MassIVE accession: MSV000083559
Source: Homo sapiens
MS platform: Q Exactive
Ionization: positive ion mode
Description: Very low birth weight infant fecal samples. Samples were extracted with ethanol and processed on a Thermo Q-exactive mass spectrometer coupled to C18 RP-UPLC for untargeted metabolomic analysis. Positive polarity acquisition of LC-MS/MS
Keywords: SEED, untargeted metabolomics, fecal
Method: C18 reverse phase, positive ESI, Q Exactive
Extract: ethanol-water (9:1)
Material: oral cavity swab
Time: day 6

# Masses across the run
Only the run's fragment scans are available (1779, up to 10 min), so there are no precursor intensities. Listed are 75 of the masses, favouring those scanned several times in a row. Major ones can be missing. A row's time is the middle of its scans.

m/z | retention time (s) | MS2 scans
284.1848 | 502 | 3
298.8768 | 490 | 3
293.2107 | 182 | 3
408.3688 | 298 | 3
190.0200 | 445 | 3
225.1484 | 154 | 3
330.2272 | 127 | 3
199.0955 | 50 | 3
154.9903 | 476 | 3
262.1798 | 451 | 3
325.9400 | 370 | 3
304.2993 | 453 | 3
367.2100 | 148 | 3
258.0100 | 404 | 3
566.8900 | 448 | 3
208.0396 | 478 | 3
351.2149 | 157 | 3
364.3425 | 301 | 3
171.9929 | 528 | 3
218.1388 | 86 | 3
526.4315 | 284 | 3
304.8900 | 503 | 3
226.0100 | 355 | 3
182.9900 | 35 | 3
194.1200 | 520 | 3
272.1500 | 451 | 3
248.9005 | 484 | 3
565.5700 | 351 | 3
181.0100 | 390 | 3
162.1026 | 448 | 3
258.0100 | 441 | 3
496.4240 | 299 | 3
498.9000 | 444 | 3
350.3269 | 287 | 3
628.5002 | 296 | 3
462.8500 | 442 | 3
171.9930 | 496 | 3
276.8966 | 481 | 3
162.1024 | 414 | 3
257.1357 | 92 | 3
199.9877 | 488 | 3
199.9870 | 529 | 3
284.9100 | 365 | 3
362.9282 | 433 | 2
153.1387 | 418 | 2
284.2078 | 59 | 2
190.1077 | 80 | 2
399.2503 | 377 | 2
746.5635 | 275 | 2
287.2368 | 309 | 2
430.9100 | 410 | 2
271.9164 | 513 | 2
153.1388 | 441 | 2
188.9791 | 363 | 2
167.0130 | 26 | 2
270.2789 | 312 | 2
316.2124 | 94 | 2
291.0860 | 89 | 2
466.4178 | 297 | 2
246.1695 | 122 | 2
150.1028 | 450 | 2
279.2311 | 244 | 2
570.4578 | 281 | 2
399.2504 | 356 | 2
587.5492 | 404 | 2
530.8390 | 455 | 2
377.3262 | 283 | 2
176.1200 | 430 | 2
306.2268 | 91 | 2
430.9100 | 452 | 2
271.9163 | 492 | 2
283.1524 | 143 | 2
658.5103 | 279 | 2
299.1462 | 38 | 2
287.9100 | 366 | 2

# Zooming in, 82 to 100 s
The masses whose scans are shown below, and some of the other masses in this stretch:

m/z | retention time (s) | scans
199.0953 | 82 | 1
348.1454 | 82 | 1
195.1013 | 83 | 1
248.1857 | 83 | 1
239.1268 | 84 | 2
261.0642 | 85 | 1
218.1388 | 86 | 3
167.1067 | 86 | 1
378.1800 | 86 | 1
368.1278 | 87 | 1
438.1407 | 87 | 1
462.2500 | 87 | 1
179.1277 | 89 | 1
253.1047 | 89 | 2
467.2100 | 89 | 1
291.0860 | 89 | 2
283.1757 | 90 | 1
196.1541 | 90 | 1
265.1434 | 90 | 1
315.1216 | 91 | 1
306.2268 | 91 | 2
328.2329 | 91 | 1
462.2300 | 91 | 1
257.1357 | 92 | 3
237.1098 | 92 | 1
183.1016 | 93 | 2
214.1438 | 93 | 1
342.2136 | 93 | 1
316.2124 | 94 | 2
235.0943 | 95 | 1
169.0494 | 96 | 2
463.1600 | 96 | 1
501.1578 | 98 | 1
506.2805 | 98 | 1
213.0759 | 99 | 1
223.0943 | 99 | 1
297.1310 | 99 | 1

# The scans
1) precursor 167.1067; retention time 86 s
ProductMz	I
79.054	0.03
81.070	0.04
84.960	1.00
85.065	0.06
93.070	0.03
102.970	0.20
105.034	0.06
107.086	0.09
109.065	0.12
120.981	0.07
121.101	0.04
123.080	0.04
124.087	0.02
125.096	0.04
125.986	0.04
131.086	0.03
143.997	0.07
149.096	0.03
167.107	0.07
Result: Ion C10H15O2+, likely [M+H]+ of C10H14O2; structure open. Much of the strong signal is not assigned to this ion.

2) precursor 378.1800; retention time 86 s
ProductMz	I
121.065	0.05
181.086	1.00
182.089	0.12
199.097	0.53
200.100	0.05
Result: Not annotated.

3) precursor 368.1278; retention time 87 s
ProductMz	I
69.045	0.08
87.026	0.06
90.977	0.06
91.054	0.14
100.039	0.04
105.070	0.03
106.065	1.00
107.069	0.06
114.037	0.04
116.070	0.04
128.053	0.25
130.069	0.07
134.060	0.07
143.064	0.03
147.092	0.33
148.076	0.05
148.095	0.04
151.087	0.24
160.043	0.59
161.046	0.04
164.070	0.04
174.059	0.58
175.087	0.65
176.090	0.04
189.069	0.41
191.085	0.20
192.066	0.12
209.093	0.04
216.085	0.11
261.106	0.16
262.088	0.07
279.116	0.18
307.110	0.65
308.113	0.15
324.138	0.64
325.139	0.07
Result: Tentatively CC1(C)SC(C(NC(=O)C(N)c2ccccc2)C(=O)O)NC1C(=O)O or a related isomer (C16H21N3O5S, [M+H]+). Likely class: Carboxylic acids and derivatives.
Peak formulas, by exact mass: 324.138 C15H22N3O3S+ loss of CO2; 307.110 C15H19N2O3S+ loss of CH3NO2; 279.116 C14H19N2O2S+ loss of C2H3NO3; 262.088 C14H16NO2S+ loss of C2H6N2O3; 261.106 C14H17N2OS+ loss of C2H5NO4; 192.066 C10H10NO3+ loss of C6H12N2O2S; 175.087 C10H11N2O+ loss of C6H11NO4S; 174.059 C7H12NO2S+ loss of C9H10N2O3; 164.070 C9H10NO2+; 160.043 C6H10NO2S+; 151.087 C8H11N2O+; 148.076 C9H10NO+; 147.092 C9H11N2+; 134.060 C8H8NO+; 130.069 C6H12NS+; 128.053 C6H10NS+; 116.070 C5H10NO2+; 114.037 C5H8NS+; 106.065 C7H8N+; 91.054 C7H7+; 87.026 C4H7S+; 69.045 C3H5N2+

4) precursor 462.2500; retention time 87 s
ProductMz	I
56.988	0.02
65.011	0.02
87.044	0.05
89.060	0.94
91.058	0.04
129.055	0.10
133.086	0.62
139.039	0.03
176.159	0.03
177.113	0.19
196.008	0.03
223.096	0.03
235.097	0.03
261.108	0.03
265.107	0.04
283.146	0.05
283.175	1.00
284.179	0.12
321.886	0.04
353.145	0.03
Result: Ion formula probably C18H40NO12+. Another ion of the same compound would help confirm this.
Peak formulas, by exact mass: 283.175 C12H27O7+ loss of C6H13NO5; 177.113 C8H17O4+; 133.086 C6H13O3+; 129.055 C6H9O3+; 89.060 C4H9O2+; 87.044 C4H7O2+

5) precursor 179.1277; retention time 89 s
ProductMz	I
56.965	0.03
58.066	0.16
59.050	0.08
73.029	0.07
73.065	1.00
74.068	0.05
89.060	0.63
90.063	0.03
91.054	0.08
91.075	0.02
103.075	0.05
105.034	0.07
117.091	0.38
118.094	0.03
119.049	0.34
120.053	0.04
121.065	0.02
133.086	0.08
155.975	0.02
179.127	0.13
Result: Tentatively 2-[2-(2-Ethoxyethoxy)ethoxy]ethanol, CCOCCOCCOCCO or a related isomer (C8H18O4, [M+H]+). Likely class: Organooxygen compounds.
Peak formulas, by exact mass: 179.127 C8H19O4+ (precursor); 133.086 C6H13O3+ loss of C2H6O; 117.091 C6H13O2+ loss of C2H6O2; 103.075 C5H11O2+ loss of C3H8O2; 91.054 C7H7+; 89.060 C4H9O2+ loss of C4H10O2; 73.065 C4H9O+ loss of C4H10O3; 73.029 C3H5O2+; 59.050 C3H7O+ loss of C5H12O3
Candidates for C8H18O4 [M+H]+, with the chance of each: 2-[2-(2-Ethoxyethoxy)ethoxy]ethanol, CCOCCOCCOCCO, p=42%; not listed, p=58%

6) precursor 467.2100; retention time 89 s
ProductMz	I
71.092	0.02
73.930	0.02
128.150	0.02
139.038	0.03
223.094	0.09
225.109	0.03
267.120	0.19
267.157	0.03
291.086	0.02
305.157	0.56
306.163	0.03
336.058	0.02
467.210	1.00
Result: Ion C18H36NaO12+, likely [M+Na]+ of C18H36O12; structure open. This scan alone may not settle the call.
Peak formulas, by exact mass: 467.210 C18H36NaO12+ (precursor); 305.157 C12H26NaO7+ loss of C6H10O5; 225.109 C10H18NaO4+; 139.038 C7H7O3+
Candidates for C18H36O12 [M+Na]+, with the chance of each: OCCOCCOCCOCCOCCOCCOC1OC(CO)C(O)C(O)C1O (in silico), p=11%; not listed, p=89%

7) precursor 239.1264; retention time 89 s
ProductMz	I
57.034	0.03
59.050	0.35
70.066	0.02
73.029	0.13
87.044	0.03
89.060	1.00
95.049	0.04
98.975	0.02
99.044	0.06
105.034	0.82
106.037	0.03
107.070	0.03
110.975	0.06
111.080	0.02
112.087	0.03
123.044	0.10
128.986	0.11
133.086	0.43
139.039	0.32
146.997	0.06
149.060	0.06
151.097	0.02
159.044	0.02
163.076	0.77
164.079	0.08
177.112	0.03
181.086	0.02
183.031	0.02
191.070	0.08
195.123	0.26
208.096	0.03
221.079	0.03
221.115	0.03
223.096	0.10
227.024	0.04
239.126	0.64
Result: Tentative formulas, best first: C13H19O4+ 0.63. Top candidate: [M+H]+ of C13H18O4. If C13H19O4+: assigned ions: 223.096 C12H15O4+, 191.070 C11H11O3+, 163.076 C10H11O2+, 149.060 C9H9O2+, 139.039 C7H7O3+, 133.086 C6H13O3+, 123.044 C7H7O2+, 105.034 C7H5O+, 99.044 C5H7O2+, 89.060 C4H9O2+, 73.029 C3H5O2+, 59.050 C3H7O+.

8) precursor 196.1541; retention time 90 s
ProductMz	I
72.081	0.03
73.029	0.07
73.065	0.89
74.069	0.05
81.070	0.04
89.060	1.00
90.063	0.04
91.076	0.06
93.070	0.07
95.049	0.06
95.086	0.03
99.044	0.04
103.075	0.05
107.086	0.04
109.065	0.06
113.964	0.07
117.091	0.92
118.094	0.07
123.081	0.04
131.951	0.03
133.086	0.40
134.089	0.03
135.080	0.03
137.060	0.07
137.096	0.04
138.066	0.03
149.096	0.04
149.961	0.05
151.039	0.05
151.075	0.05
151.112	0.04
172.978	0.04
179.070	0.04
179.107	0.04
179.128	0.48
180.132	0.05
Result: Appears at about the same time as scan 5, and the two masses fit one molecule, C8H18O4, as [M+H]+ there and [M+NH4]+ here. [M+NH4]+ of C8H18O4, probably 2-[2-(2-Ethoxyethoxy)ethoxy]ethanol, CCOCCOCCOCCO. Likely class: Organooxygen compounds.
Peak formulas, by exact mass: 179.128 C8H19O4+ loss of NH3; 133.086 C6H13O3+; 117.091 C6H13O2+ (*CCOCCOCC); 107.086 C8H11+; 103.075 C5H11O2+ (*COCCOCC); 95.049 C6H7O+; 93.070 C7H9+; 91.076 C4H11O2+ loss of C4H11NO2; 89.060 C4H9O2+; 73.065 C4H9O+ (*CCOCC); 73.029 C3H5O2+
Candidates for C8H18O4 [M+NH4]+, with the chance of each: 2-[2-(2-Ethoxyethoxy)ethoxy]ethanol, CCOCCOCCOCCO, p=81%; not listed, p=19%

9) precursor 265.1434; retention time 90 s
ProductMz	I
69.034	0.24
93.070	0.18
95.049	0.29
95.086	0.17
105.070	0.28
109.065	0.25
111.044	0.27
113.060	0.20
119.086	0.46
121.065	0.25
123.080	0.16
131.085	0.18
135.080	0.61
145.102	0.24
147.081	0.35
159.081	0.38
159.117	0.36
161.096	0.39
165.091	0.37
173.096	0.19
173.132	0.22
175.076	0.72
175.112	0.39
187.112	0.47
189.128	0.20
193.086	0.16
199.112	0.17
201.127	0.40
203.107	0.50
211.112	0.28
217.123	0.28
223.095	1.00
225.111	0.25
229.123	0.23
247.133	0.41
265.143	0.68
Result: Ion C15H21O4+, likely [M+H]+ of C15H20O4; structure open.
Peak formulas, by exact mass: 265.143 C15H21O4+ (precursor); 247.133 C15H19O3+ loss of H2O; 229.123 C15H17O2+ loss of 2 H2O; 225.111 C12H17O4+ loss of C3H4; 217.123 C14H17O2+ loss of CH4O2; 211.112 C15H15O+ loss of 3 H2O; 203.107 C13H15O2+ loss of C2H6O2; 201.127 C14H17O+ loss of CH2O2 + H2O; 199.112 C14H15O+; 193.086 C11H13O3+ loss of C4H8O; 189.128 C13H17O+ loss of C2H4O3; 187.112 C13H15O+ loss of C2H6O3; 175.112 C12H15O+ loss of C3H6O3; 175.076 C11H11O2+ loss of C4H10O2; 173.132 C13H17+ loss of C2H4O4; 173.096 C12H13O+ loss of C3H8O3; 165.091 C10H13O2+ loss of C5H8O2; 161.096 C11H13O+ loss of C4H8O3; 159.117 C12H15+ loss of C3H6O4; 159.081 C11H11O+ loss of C4H10O3; 147.081 C10H11O+ loss of C5H10O3; 145.102 C11H13+ loss of C4H8O4; 135.080 C9H11O+ loss of C6H10O3; 131.085 C10H11+ loss of C5H10O4; 123.080 C8H11O+ loss of C7H10O3; 121.065 C8H9O+ loss of C7H12O3; 119.086 C9H11+ loss of C6H10O4; 113.060 C6H9O2+ loss of C9H12O2; 111.044 C6H7O2+ loss of C9H14O2; 109.065 C7H9O+ loss of C8H12O3; 105.070 C8H9+ loss of C7H12O4; 95.086 C7H11+ loss of C8H10O4; 95.049 C6H7O+ loss of C9H14O3; 93.070 C7H9+ loss of C8H12O4; 69.034 C4H5O+ loss of C11H16O3

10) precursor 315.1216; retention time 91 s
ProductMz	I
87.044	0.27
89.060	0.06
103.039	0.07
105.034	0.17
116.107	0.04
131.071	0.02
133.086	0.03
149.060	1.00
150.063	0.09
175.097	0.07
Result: [M+H]+ of C18H18O5, probably Diethylene glycol dibenzoate, O=C(OCCOCCOC(=O)c1ccccc1)c1ccccc1. This scan alone may not settle the call.
Peak formulas, by exact mass: 149.060 C9H9O2+ (*CCOC(=O)c1ccccc1); 105.034 C7H5O+ benzoyl; 103.039 C4H7O3+; 87.044 C4H7O2+
Candidates for C18H18O5 [M+H]+, with the chance of each: Diethylene glycol dibenzoate, O=C(OCCOCCOC(=O)c1ccccc1)c1ccccc1, p=78%; not listed, p=22%

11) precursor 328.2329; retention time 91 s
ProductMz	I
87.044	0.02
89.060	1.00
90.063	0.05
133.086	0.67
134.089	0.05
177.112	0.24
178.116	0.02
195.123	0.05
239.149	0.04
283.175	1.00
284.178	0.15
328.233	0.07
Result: [M+NH4]+ of C14H30O7; best candidate, uncertain: CCOCCOCCOCCOCCOCCOCCO.
Peak formulas, by exact mass: 328.233 C14H34NO7+ (precursor); 283.175 C12H27O7+ loss of C2H7N; 195.123 C8H19O5+ loss of C6H15NO2; 177.112 C8H17O4+; 133.086 C6H13O3+; 89.060 C4H9O2+
Candidates for C14H30O7 [M+NH4]+, with the chance of each: CCOCCOCCOCCOCCOCCOCCO, p=63%; not listed, p=37%

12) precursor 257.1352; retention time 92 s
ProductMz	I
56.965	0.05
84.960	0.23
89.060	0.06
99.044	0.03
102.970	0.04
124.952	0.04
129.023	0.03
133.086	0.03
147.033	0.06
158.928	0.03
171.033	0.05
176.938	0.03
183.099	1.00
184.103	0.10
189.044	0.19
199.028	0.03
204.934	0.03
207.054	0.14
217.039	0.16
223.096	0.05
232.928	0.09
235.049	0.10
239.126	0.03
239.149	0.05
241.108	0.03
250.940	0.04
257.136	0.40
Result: Ion C11H22NaO5+, likely [M+Na]+ of C11H22O5; structure open. This scan alone may not settle the call.
Peak formulas, by exact mass: 257.136 C11H22NaO5+ (precursor); 183.099 C8H16NaO3+ loss of C3H6O2; 89.060 C4H9O2+ loss of C7H13NaO3

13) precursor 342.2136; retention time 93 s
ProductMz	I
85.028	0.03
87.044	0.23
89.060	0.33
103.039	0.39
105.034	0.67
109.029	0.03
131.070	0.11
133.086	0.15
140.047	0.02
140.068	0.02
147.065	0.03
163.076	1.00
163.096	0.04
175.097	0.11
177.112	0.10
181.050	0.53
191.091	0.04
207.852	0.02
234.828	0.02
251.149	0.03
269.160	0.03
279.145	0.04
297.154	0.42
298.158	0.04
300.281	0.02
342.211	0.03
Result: Ion C14H32NO8+, likely [M+NH4]+ of C14H28O8; structure open.
Peak formulas, by exact mass: 342.211 C14H32NO8+ (precursor); 297.154 C12H25O8+ loss of C2H7N; 279.145 C12H23O7+; 181.050 C9H9O4+; 177.112 C8H17O4+ loss of C6H15NO4; 175.097 C8H15O4+; 163.096 C7H15O4+ loss of C7H17NO4; 163.076 C10H11O2+; 133.086 C6H13O3+; 131.070 C6H11O3+; 105.034 C7H5O+; 103.039 C4H7O3+; 89.060 C4H9O2+; 87.044 C4H7O2+
Candidates for C14H28O8 [M+NH4]+, with the chance of each: CCOC(=O)COCCOCCOCCOCCOCCO, p=12%; not listed, p=88%

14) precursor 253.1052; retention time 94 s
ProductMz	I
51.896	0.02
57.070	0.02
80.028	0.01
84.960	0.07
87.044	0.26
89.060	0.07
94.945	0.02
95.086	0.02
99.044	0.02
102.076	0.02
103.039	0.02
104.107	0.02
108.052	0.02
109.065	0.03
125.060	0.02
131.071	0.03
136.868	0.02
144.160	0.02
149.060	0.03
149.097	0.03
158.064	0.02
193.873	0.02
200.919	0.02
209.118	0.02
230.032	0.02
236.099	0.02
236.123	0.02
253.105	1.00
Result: Ion formula probably C11H18NaO5+. This scan alone may not settle the call.
Peak formulas, by exact mass: 253.105 C11H18NaO5+ (precursor); 149.097 C10H13O+; 149.060 C9H9O2+; 131.071 C6H11O3+ loss of C5H7NaO2; 125.060 C7H9O2+ loss of C4H9NaO3; 109.065 C7H9O+ loss of C4H9NaO4; 103.039 C4H7O3+ loss of C7H11NaO2; 99.044 C5H7O2+ loss of C6H11NaO3; 95.086 C7H11+ loss of C4H7NaO5; 89.060 C4H9O2+ loss of C7H9NaO3; 87.044 C4H7O2+ loss of C7H11NaO3; 57.070 C4H9+ loss of C7H9NaO5

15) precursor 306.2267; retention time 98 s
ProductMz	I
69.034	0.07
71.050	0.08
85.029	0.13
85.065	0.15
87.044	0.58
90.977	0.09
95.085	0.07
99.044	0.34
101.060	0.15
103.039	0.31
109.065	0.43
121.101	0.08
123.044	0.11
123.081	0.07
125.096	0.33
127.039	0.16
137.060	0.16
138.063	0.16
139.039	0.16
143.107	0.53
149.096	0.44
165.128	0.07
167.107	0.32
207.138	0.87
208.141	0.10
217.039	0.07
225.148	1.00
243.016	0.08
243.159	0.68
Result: Ion C15H32NO5+, likely [M+NH4]+ of C15H28O5; structure open.
Peak formulas, by exact mass: 243.159 C13H23O4+; 225.148 C13H21O3+; 207.138 C13H19O2+; 167.107 C10H15O2+; 165.128 C11H17O+; 149.096 C10H13O+; 143.107 C8H15O2+ loss of C7H17NO3; 139.039 C7H7O3+; 137.060 C8H9O2+; 127.039 C6H7O3+; 125.096 C8H13O+; 123.081 C8H11O+; 123.044 C7H7O2+; 121.101 C9H13+; 109.065 C7H9O+; 103.039 C4H7O3+; 101.060 C5H9O2+; 99.044 C5H7O2+; 95.085 C7H11+; 87.044 C4H7O2+; 85.065 C5H9O+; 85.029 C4H5O2+; 71.050 C4H7O+; 69.034 C4H5O+

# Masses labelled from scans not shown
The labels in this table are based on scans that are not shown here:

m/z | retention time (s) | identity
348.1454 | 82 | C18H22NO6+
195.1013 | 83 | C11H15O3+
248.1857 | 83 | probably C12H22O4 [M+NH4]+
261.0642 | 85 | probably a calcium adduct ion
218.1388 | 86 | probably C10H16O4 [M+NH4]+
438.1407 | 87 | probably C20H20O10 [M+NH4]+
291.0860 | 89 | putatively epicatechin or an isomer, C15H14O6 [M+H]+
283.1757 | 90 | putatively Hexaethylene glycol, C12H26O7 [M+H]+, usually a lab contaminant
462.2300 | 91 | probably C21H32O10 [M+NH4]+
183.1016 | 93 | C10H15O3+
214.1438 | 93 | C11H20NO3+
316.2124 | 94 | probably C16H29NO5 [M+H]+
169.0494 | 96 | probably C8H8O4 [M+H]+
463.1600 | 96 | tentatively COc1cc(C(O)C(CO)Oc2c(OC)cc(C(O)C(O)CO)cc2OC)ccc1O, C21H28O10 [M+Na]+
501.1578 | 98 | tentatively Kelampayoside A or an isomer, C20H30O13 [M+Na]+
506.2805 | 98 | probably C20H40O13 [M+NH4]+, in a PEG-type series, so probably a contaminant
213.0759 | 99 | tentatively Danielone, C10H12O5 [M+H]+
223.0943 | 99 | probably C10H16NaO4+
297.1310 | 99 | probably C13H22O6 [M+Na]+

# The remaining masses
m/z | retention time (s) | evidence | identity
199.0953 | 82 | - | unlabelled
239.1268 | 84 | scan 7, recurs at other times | unlabelled (perhaps background, or a peak's tail)
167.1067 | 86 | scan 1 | probably C10H14O2 [M+H]+ (the spectrum may be mixed)
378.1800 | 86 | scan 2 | unlabelled
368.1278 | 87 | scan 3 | tentatively CC1(C)SC(C(NC(=O)C(N)c2ccccc2)C(=O)O)NC1C(=O)O or an isomer, C16H21N3O5S [M+H]+
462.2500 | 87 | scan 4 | tentatively C18H40NO12+
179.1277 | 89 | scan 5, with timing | probably [M+H]+ of the molecule that gives 196.1541 (likely 2-[2-(2-Ethoxyethoxy)ethoxy]ethanol), usually a lab contaminant
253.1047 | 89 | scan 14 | tentatively C11H18NaO5+
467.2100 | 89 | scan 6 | probably C18H36O12 [M+Na]+
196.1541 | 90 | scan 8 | likely 2-[2-(2-Ethoxyethoxy)ethoxy]ethanol, C8H18O4 [M+NH4]+, usually a lab contaminant
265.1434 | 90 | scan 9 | probably C15H20O4 [M+H]+
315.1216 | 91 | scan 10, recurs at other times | likely Diethylene glycol dibenzoate, C18H18O5 [M+H]+, usually a lab contaminant (perhaps background, or a peak's tail)
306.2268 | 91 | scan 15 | probably C15H28O5 [M+NH4]+
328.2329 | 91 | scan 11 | tentatively CCOCCOCCOCCOCCOCCOCCO, C14H30O7 [M+NH4]+, usually a lab contaminant
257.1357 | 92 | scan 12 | probably C11H22O5 [M+Na]+
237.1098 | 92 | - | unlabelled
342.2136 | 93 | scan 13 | probably C14H28O8 [M+NH4]+
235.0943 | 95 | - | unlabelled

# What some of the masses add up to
- At 90 s, 2 masses probably come from one molecule, likely 2-[2-(2-Ethoxyethoxy)ethoxy]ethanol (C8H18O4), usually a lab contaminant: 196.1541 [M+NH4]+ and 179.1277 [M+H]+.